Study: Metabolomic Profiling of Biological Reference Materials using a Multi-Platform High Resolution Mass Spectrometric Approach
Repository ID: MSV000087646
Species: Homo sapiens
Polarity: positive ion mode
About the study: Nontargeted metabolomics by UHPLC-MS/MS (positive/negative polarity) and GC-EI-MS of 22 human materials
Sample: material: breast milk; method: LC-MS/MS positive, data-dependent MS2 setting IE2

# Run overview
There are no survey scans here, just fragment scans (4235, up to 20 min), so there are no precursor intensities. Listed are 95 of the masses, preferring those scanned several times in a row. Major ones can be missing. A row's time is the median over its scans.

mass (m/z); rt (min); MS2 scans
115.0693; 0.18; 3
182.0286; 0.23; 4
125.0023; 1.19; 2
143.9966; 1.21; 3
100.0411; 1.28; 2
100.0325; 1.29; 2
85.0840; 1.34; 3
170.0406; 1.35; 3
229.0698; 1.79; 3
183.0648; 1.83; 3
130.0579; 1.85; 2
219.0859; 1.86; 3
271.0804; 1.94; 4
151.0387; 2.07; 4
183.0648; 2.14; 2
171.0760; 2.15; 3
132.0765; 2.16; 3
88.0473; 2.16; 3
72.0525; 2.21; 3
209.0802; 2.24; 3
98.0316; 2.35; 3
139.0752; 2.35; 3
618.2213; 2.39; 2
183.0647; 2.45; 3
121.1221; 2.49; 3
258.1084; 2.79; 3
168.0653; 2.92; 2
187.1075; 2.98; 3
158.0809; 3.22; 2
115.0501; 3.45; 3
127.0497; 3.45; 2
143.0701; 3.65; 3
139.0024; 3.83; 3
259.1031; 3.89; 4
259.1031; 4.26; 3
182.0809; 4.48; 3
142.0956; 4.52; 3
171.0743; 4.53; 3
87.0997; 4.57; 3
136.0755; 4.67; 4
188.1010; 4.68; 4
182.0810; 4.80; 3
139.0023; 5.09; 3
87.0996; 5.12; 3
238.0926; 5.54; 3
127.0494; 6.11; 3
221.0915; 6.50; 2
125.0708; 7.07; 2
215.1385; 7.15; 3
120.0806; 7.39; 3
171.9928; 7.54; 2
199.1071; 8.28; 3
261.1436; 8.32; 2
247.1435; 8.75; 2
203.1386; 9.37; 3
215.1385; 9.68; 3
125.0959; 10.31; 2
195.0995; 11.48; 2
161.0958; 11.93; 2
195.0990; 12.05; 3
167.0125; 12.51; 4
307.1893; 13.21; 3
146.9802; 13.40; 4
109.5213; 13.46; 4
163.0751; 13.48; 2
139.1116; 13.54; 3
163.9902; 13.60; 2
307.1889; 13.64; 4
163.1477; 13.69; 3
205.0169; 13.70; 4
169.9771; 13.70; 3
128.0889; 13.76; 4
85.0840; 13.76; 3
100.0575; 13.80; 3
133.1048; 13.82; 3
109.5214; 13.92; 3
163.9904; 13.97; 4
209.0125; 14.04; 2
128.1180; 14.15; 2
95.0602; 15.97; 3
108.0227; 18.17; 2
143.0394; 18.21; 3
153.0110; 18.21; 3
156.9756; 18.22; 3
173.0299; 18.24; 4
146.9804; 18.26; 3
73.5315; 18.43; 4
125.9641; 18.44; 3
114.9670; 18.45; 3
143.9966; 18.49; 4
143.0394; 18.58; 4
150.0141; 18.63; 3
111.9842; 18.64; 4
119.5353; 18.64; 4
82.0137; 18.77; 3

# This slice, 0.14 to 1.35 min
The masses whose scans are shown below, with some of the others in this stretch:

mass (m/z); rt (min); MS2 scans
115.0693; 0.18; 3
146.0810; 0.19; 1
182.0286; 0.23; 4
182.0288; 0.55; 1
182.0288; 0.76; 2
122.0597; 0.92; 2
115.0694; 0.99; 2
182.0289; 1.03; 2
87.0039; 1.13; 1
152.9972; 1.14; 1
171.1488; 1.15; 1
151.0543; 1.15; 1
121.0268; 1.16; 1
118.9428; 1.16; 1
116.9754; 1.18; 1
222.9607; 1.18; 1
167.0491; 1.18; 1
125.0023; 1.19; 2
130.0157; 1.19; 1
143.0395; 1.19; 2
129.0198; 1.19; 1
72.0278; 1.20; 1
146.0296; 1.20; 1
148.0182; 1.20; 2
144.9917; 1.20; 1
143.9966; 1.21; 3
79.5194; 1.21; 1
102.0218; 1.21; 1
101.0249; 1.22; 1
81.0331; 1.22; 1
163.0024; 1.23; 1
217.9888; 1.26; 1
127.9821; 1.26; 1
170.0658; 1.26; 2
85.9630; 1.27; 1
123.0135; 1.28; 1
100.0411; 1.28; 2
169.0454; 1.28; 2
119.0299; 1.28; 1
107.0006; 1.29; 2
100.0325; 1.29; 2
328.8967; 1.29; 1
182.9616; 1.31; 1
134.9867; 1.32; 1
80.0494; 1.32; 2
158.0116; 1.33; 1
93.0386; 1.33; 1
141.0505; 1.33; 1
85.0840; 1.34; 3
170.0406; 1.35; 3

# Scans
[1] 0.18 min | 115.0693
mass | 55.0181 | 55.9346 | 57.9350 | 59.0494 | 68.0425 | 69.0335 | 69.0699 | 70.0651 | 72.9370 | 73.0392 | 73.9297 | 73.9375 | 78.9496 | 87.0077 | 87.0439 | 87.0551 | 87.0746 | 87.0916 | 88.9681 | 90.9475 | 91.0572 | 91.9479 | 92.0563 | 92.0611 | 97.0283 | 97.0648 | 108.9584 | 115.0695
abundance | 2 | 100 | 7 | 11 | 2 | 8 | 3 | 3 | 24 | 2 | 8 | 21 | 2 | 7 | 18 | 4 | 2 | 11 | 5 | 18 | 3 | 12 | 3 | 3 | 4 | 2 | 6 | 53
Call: No annotation.

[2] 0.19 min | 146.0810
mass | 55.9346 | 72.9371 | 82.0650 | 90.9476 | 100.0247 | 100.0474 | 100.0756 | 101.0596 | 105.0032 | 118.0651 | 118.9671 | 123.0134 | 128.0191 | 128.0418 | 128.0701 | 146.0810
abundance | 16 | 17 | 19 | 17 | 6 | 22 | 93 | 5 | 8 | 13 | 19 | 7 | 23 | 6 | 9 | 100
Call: Ion C6H12NO3+, likely [M+H]+ of C6H11NO3; structure open.

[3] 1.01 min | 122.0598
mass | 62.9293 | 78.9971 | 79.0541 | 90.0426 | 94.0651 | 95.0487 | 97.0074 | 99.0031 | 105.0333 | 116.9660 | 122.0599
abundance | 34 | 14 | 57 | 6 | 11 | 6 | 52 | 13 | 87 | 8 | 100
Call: Tentatively Benzamide, NC(=O)c1ccccc1 or a related isomer (C7H7NO, [M+H]+). Likely class: Benzene and substituted derivatives.
Annotated peaks: 122.0599 = C7H8NO+ precursor | 105.0333 = C7H5O+ | 95.0487 = C6H7O+ | 94.0651 = C6H8N+ | 79.0541 = C6H7+
Possible structures for C7H7NO [M+H]+ (probability): 0.33 Benzamide, NC(=O)c1ccccc1 | 0.17 4-azatricyclo[3.3.0.02,8]oct-6-en-3-one, O=C1NC2C=CC3C1C23 | 0.07 2-azabicyclo[2.2.2]octa-5,7-dien-3-one, O=C1NC2C=CC1C=C2 | 0.03 5-isocyanatocyclohexa-1,3-diene, O=C=NC1C=CC=CC1 | 0.40 not listed

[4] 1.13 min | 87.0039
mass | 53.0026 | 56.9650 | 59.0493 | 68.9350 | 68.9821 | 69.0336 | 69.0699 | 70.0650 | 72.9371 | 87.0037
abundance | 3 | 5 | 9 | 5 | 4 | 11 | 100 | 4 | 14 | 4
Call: No annotation.

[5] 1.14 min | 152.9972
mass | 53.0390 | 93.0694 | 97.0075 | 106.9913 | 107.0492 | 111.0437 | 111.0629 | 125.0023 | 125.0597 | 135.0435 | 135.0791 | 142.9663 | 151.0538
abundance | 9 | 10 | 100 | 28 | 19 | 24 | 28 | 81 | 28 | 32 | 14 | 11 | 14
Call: Reads as metal adduct ion. A better scan would help confirm this.

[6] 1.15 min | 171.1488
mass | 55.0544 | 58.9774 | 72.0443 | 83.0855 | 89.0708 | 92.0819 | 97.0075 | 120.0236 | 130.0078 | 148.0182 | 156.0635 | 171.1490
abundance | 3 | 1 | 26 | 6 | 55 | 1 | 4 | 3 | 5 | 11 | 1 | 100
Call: Ion C9H19N2O+, likely [M+H]+ of C9H18N2O; structure open.
Annotated peaks: 171.1490 = C9H19N2O+ precursor | 89.0708 = C3H9N2O+ | 83.0855 = C6H11+ | 72.0443 = C3H6NO+ | 55.0544 = C4H7+
Possible structures for C9H18N2O [M+H]+ (probability): 0.25 3-Cyclohexyl-1,1-dimethylurea, CN(C)C(=O)NC1CCCCC1 | 0.75 not listed

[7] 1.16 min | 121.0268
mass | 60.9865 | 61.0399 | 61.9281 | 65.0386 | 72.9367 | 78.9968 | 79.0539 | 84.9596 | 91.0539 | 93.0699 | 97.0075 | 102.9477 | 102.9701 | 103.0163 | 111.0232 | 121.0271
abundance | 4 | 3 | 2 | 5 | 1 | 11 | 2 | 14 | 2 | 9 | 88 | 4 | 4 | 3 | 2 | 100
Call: Small ions: 65.0386 C5H5+.

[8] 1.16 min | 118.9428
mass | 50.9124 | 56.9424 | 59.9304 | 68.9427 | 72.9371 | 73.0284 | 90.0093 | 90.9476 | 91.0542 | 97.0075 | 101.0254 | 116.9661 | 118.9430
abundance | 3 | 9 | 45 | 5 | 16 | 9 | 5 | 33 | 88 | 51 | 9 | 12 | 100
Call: Reads as inorganic or metal-containing ion.

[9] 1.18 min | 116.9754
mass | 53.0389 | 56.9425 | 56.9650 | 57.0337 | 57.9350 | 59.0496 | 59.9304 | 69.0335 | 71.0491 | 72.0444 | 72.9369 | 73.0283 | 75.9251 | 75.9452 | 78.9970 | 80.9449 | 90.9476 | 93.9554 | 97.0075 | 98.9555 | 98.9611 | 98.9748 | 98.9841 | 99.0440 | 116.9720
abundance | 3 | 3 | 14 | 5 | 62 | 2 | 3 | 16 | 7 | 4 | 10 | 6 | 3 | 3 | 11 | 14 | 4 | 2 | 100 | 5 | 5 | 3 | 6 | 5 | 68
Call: No annotation.

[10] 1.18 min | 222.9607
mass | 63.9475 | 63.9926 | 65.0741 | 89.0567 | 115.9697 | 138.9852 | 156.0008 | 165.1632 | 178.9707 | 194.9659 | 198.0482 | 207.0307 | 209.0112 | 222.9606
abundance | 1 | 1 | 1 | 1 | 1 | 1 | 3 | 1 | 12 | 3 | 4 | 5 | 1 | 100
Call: Mass differences fit CO to 194.9659, CO2 to 178.9707.

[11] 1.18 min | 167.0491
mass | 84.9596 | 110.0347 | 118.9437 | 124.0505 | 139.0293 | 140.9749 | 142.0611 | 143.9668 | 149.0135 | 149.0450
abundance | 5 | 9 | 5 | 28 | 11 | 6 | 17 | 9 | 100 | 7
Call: No confident match or formula.

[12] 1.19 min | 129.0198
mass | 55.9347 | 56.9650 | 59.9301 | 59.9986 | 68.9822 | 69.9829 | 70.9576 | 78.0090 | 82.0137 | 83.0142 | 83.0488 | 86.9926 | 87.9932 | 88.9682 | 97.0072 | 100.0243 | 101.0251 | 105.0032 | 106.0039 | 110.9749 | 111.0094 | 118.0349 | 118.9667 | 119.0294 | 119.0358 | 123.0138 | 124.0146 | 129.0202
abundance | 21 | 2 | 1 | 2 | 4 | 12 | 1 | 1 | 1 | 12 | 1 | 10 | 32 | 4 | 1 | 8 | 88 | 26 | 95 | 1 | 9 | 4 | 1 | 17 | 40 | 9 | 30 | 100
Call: Mass differences fit CO to 101.0251, CH2O2 to 83.0142.

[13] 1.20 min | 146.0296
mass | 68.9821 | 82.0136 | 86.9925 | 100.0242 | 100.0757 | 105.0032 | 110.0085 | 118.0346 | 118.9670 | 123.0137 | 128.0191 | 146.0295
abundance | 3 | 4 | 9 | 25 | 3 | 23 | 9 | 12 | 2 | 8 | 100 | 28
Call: Likely magnesium adduct ion: MgC3H8NO4+.

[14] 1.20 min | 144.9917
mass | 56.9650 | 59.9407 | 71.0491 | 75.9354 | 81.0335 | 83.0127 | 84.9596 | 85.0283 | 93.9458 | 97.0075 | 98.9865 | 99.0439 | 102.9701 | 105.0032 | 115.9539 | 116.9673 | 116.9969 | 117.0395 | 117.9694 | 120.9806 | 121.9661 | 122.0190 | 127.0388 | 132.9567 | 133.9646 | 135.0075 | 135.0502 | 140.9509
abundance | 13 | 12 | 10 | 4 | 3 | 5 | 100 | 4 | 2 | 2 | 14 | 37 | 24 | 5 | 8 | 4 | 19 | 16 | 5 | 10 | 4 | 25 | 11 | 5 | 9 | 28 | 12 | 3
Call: Mass differences fit CO to 116.9969, CH2O2 to 98.9865.

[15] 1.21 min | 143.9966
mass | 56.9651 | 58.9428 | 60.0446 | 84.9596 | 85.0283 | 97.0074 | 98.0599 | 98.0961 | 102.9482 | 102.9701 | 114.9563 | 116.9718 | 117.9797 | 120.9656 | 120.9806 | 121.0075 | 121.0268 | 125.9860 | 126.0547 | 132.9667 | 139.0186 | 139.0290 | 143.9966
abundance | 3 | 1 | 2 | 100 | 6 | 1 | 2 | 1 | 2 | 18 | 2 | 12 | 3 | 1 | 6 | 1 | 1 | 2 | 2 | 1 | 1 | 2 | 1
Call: Reads as inorganic or metal-containing ion.

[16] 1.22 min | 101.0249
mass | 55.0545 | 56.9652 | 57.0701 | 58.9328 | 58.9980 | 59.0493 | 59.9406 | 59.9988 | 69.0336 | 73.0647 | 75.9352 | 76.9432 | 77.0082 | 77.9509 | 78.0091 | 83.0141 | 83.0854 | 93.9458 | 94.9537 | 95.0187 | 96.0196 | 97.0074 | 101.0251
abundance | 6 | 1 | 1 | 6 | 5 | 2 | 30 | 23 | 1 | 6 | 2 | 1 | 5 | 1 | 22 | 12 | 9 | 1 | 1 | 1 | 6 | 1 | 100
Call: Mass differences fit H2O to 83.0141.

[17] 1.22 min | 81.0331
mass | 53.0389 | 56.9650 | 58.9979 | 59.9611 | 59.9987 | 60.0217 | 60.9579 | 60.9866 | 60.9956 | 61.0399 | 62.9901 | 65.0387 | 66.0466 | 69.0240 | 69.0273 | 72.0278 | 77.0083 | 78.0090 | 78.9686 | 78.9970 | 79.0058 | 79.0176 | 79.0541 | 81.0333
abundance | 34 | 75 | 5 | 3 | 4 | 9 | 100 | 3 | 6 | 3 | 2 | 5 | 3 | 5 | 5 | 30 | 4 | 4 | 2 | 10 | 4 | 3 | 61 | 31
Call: Ion formula C5H5O+; adduct and structure open. A better scan would help confirm this. Much of the strong signal is not assigned to this ion.

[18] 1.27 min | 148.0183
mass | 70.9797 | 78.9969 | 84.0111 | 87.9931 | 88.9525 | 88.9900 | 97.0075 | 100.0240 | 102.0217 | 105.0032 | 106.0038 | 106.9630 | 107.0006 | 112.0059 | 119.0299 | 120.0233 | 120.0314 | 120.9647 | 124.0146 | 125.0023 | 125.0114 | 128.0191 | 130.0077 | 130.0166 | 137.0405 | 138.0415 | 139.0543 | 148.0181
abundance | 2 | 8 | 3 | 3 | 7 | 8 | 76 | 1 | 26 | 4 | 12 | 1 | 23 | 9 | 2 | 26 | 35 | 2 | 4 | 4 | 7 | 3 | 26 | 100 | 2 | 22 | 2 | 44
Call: Mass differences fit H2O to 130.0077, CO to 120.0233.

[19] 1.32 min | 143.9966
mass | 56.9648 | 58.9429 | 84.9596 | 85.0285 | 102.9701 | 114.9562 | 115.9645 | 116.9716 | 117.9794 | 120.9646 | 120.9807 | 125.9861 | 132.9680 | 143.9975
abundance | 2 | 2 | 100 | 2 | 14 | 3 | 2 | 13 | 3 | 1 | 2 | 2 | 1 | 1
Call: Reads as inorganic or metal-containing ion.

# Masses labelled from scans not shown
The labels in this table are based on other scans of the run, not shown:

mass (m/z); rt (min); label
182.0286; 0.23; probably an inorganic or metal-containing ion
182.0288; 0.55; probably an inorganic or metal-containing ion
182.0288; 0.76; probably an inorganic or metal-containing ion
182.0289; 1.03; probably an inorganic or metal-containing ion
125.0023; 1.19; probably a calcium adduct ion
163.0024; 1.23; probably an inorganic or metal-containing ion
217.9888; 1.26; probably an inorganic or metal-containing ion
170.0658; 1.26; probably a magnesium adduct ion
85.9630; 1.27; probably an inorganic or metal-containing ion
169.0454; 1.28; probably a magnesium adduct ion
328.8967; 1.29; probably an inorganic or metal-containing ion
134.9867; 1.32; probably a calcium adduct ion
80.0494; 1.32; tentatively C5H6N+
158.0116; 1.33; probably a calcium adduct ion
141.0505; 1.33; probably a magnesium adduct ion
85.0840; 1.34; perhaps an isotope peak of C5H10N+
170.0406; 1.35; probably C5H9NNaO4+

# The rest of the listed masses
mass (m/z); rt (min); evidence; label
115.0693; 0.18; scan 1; unassigned
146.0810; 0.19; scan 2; probably C6H11NO3 [M+H]+
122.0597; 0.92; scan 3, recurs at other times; tentatively Benzamide or an isomer, C7H7NO [M+H]+ (perhaps background, or a peak's tail)
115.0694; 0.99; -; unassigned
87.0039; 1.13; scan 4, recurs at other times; unassigned (perhaps background, or a peak's tail)
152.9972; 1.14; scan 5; probably a metal adduct ion
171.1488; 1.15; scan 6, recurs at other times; probably C9H18N2O [M+H]+ (perhaps background, or a peak's tail)
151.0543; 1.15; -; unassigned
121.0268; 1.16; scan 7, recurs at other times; unassigned (perhaps background, or a peak's tail)
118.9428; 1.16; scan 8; probably an inorganic or metal-containing ion
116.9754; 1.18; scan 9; unassigned
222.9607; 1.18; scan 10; unassigned
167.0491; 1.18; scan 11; unassigned
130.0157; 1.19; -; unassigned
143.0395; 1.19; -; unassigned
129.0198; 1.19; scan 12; unassigned
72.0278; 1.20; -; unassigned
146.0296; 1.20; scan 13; probably a magnesium adduct ion
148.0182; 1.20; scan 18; unassigned
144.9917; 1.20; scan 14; unassigned
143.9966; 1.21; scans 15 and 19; probably an inorganic or metal-containing ion
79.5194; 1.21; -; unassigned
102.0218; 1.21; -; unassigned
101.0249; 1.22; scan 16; unassigned
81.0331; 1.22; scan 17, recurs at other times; probably C5H5O+ (the spectrum may be mixed) (perhaps background, or a peak's tail)
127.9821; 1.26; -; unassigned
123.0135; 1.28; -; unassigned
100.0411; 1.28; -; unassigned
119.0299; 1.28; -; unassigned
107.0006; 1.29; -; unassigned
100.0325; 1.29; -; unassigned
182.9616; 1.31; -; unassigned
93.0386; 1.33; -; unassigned